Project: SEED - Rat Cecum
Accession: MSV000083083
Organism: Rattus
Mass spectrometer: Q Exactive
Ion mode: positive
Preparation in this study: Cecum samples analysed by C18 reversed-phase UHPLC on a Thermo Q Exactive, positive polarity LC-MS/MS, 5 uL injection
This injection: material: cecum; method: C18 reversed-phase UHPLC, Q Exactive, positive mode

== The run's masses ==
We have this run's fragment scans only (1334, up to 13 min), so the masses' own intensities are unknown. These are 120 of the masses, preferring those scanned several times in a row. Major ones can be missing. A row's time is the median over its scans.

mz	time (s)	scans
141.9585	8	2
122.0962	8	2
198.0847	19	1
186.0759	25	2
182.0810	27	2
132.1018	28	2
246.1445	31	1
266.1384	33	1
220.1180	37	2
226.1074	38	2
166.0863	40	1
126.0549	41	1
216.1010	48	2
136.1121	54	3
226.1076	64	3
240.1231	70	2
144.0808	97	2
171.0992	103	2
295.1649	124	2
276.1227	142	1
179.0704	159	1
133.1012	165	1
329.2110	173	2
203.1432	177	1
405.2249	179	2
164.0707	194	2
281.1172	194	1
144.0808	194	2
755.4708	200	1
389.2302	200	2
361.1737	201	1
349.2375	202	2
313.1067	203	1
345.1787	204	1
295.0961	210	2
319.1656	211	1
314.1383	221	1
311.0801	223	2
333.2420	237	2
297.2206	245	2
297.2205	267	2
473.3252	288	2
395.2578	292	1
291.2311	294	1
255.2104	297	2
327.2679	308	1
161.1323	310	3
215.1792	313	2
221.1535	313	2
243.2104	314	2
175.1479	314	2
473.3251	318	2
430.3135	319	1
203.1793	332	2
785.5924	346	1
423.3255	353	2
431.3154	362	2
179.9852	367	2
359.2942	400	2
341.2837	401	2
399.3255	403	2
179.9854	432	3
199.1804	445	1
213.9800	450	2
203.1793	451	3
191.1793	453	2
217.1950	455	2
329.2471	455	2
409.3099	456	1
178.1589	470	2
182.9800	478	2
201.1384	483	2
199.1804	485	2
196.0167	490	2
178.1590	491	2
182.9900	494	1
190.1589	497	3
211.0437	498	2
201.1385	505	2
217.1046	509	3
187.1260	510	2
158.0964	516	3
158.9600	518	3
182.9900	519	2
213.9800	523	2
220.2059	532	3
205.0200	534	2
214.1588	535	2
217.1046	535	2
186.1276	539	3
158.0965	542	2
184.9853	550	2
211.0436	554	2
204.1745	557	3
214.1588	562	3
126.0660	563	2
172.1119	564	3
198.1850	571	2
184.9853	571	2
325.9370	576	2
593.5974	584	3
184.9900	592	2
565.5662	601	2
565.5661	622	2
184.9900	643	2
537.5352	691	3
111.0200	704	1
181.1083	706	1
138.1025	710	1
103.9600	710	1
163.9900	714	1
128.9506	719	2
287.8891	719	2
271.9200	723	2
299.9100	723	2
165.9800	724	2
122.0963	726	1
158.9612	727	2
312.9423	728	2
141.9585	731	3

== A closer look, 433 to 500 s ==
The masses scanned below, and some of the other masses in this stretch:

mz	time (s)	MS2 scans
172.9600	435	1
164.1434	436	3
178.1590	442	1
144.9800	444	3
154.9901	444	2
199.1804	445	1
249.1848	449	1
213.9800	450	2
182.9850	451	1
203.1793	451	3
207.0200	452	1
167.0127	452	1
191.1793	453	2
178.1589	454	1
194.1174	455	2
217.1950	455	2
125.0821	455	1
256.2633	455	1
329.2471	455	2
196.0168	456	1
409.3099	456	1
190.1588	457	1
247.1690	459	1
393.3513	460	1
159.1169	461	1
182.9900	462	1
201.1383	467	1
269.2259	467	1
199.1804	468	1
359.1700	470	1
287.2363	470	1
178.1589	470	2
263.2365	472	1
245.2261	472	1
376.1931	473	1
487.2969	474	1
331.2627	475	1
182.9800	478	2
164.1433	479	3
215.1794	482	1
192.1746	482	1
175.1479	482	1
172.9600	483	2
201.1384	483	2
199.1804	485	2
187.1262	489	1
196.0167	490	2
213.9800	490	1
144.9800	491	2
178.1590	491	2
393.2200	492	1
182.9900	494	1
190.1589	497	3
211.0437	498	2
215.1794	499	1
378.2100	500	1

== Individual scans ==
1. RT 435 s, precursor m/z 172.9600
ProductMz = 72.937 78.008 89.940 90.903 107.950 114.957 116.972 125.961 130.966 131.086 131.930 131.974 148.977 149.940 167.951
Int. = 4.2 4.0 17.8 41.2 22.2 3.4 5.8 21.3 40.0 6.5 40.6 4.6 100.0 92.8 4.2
Likely inorganic or metal-containing ion.

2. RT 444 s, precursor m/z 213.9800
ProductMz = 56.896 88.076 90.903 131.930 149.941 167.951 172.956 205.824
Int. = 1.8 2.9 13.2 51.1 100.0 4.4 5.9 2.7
Likely inorganic or metal-containing ion.

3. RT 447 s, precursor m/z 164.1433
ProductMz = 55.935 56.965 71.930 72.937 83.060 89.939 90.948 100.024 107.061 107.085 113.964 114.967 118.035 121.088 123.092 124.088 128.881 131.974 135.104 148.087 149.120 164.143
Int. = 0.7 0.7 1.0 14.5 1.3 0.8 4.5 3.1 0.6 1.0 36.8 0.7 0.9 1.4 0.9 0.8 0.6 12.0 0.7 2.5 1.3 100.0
Likely inorganic or metal-containing ion.

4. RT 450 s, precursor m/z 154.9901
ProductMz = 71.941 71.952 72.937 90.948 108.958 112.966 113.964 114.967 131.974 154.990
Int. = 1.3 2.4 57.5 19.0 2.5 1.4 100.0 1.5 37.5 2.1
Likely inorganic or metal-containing ion.

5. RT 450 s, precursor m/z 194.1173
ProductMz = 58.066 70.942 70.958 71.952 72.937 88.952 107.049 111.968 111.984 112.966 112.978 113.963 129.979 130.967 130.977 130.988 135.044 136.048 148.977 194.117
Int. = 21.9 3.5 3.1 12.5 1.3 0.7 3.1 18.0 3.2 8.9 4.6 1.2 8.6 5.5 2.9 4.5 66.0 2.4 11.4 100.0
C11H16NO2+; most likely C11H16NO2 as [M]+. No structure assigned.
Peaks: m/z 58.066 C3H8N+; m/z 107.049 C7H7O+ (C4H9NO lost); m/z 135.044 C8H7O2+ (C3H9N lost); m/z 194.117 C11H16NO2+ (precursor)
Candidates for C11H16NO2 [M]+, with the chance of each: (4-carboxyphenyl)methyl-trimethylazanium, C[N+](C)(C)Cc1ccc(C(=O)O)cc1 0.53; none of these 0.47

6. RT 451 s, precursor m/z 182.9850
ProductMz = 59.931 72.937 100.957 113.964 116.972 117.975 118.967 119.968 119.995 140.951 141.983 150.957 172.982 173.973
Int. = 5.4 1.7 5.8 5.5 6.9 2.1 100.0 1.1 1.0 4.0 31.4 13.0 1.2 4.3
Likely inorganic or metal-containing ion.

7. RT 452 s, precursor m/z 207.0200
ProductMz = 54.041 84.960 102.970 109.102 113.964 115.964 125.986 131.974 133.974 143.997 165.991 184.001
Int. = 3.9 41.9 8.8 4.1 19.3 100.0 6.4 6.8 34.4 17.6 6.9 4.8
Likely inorganic or metal-containing ion.

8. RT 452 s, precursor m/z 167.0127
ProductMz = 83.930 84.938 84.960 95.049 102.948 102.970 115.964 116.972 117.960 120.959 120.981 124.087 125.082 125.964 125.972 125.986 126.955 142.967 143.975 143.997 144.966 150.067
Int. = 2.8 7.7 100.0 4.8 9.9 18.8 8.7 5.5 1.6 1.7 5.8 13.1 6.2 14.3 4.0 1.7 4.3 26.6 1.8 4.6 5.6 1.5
Likely inorganic or metal-containing ion.

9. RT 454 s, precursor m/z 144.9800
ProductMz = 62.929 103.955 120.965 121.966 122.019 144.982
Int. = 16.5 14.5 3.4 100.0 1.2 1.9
Likely inorganic or metal-containing ion. A better scan would help confirm this.

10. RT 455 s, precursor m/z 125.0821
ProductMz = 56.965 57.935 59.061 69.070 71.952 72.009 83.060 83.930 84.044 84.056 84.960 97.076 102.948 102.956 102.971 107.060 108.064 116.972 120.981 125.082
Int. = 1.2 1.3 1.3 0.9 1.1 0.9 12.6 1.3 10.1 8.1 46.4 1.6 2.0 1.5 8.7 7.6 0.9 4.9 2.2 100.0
C5H9N4+; most likely C5H8N4 as [M+H]+. No structure assigned.

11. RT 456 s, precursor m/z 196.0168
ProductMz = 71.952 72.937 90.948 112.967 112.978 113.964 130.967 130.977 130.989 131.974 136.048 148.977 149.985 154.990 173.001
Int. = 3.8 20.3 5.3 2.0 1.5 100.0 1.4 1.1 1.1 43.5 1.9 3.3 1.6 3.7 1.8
Likely inorganic or metal-containing ion.

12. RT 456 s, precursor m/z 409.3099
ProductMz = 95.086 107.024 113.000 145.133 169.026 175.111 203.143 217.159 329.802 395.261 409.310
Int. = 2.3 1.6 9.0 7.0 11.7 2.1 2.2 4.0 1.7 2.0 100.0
Ion formula probably C28H41O2+. A better scan would help confirm this.

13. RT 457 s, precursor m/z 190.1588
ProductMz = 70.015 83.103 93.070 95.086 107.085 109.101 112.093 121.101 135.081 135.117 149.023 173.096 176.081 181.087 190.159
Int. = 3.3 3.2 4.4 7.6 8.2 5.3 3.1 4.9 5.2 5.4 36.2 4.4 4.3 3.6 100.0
Ion formula probably C13H20N+.

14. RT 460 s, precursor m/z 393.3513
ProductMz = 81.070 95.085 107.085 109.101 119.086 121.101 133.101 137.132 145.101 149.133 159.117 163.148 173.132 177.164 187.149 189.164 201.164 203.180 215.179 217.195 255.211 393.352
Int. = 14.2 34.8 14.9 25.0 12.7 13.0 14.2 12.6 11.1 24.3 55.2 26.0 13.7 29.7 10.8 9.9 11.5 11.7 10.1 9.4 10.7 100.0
Ion formula probably C29H45+.
Peaks: m/z 81.070 C6H9+; m/z 95.085 C7H11+; m/z 107.085 C8H11+; m/z 109.101 C8H13+; m/z 119.086 C9H11+; m/z 121.101 C9H13+; m/z 133.101 C10H13+; m/z 137.132 C10H17+; m/z 145.101 C11H13+; m/z 149.133 C11H17+; m/z 159.117 C12H15+; m/z 163.148 C12H19+; m/z 173.132 C13H17+; m/z 177.164 C13H21+; m/z 187.149 C14H19+; m/z 189.164 C14H21+; m/z 201.164 C15H21+; m/z 215.179 C16H23+; m/z 217.195 C16H25+; m/z 255.211 C19H27+; m/z 393.352 C29H45+ (precursor)
Candidates for C29H44 [M+H]+, with the chance of each: Cc1ccc2c(c1C)CCC1C2(C)CCC2C3(C)CCCC(C)(C)C3CCC12C 0.12; none of these 0.88

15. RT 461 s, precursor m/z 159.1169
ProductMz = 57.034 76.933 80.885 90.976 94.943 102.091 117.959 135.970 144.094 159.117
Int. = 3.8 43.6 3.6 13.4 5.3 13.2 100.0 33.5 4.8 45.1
The ion is C12H15+. May be an in-source fragment. Much of the strong signal is not assigned to this ion.

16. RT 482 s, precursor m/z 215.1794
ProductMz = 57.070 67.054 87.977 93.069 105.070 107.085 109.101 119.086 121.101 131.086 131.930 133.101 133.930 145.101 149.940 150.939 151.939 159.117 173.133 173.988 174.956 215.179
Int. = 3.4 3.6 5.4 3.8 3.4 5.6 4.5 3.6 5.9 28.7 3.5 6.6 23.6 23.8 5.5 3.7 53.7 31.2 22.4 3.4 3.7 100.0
The ion is C16H23+.
Peaks: m/z 57.070 C4H9+; m/z 67.054 C5H7+; m/z 93.069 C7H9+; m/z 105.070 C8H9+; m/z 107.085 C8H11+; m/z 109.101 C8H13+; m/z 119.086 C9H11+ (C7H12 lost); m/z 121.101 C9H13+ (C7H10 lost); m/z 131.086 C10H11+ (C6H12 lost); m/z 133.101 C10H13+ (C6H10 lost); m/z 145.101 C11H13+ (C5H10 lost); m/z 159.117 C12H15+ (C4H8 lost); m/z 173.133 C13H17+ (C3H6 lost); m/z 215.179 C16H23+ (precursor)

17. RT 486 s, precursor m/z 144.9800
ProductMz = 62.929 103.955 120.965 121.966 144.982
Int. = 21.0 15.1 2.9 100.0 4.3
Likely inorganic or metal-containing ion. A better scan would help confirm this.

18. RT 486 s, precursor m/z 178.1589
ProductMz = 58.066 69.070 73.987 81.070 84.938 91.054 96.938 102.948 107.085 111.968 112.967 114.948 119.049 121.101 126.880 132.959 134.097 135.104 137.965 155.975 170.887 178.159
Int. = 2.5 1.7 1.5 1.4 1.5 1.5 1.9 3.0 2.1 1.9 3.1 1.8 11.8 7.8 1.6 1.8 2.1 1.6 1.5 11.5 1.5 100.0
The ion is C12H20N+.

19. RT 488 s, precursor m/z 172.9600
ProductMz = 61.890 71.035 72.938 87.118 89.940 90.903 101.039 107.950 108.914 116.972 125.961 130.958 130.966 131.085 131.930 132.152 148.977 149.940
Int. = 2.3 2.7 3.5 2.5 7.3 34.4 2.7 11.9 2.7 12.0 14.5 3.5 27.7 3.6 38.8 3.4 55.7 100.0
Likely inorganic or metal-containing ion.

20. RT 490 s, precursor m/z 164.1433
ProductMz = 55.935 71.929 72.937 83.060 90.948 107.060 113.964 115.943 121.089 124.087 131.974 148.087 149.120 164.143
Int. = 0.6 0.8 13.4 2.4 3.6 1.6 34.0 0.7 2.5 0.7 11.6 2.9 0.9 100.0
Likely inorganic or metal-containing ion.

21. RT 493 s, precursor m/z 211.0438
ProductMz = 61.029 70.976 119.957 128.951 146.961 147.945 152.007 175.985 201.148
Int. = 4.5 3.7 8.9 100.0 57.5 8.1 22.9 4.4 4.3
Likely inorganic or metal-containing ion.

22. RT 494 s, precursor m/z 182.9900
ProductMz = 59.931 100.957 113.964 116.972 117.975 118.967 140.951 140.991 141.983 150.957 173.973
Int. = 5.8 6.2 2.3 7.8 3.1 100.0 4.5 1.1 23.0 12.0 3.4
Likely inorganic or metal-containing ion.

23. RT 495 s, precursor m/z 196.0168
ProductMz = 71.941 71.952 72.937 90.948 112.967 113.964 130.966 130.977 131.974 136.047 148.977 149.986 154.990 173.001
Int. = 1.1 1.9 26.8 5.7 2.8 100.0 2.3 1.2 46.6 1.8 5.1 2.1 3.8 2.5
Likely inorganic or metal-containing ion.

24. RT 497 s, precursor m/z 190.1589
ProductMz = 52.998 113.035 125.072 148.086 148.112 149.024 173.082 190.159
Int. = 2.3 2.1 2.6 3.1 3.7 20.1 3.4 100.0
The ion is C13H20N+. A better scan would help confirm this.

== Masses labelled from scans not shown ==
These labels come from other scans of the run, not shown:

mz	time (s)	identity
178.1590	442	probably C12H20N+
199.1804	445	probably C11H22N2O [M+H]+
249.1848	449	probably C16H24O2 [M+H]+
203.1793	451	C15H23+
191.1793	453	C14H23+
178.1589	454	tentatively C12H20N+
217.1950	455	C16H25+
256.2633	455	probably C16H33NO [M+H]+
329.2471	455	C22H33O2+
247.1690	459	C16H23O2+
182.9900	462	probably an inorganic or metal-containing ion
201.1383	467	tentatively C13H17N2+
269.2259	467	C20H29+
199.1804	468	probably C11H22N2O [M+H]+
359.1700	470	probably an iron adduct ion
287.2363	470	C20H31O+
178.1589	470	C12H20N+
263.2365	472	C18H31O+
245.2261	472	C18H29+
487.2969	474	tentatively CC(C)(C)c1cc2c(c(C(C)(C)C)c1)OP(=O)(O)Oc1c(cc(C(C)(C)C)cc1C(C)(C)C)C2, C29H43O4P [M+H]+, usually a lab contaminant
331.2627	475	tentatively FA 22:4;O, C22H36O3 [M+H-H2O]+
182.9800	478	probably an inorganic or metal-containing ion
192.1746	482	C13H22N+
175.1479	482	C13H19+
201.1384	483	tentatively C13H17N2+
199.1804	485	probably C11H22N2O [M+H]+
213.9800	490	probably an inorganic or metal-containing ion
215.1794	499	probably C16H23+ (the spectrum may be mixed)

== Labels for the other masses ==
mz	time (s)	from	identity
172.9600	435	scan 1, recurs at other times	probably an inorganic or metal-containing ion (perhaps background, or a peak's tail)
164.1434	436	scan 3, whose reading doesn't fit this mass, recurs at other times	no label (perhaps background, or a peak's tail)
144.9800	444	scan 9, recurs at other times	probably an inorganic or metal-containing ion (perhaps background, or a peak's tail)
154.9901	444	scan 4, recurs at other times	probably an inorganic or metal-containing ion (perhaps background, or a peak's tail)
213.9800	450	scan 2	probably an inorganic or metal-containing ion
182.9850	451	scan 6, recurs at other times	probably an inorganic or metal-containing ion (perhaps background, or a peak's tail)
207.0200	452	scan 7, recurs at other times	probably an inorganic or metal-containing ion (perhaps background, or a peak's tail)
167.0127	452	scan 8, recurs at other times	probably an inorganic or metal-containing ion (perhaps background, or a peak's tail)
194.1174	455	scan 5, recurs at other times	probably C11H16NO2 [M]+ (perhaps background, or a peak's tail)
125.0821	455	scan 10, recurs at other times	probably C5H8N4 [M+H]+ (perhaps background, or a peak's tail)
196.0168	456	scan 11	probably an inorganic or metal-containing ion
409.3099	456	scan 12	tentatively C28H41O2+
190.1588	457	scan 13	tentatively C13H20N+
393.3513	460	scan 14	tentatively C29H45+
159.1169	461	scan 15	probably C12H15+ (the spectrum may be mixed)
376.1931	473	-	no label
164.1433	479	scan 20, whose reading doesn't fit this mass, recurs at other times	no label (perhaps background, or a peak's tail)
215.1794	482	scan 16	C16H23+
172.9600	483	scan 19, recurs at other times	probably an inorganic or metal-containing ion (perhaps background, or a peak's tail)
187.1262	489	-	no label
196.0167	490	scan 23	probably an inorganic or metal-containing ion
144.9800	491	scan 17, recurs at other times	probably an inorganic or metal-containing ion (perhaps background, or a peak's tail)
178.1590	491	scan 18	probably C12H20N+
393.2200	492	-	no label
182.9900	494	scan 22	probably an inorganic or metal-containing ion
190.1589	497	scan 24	probably C13H20N+
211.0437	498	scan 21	probably an inorganic or metal-containing ion
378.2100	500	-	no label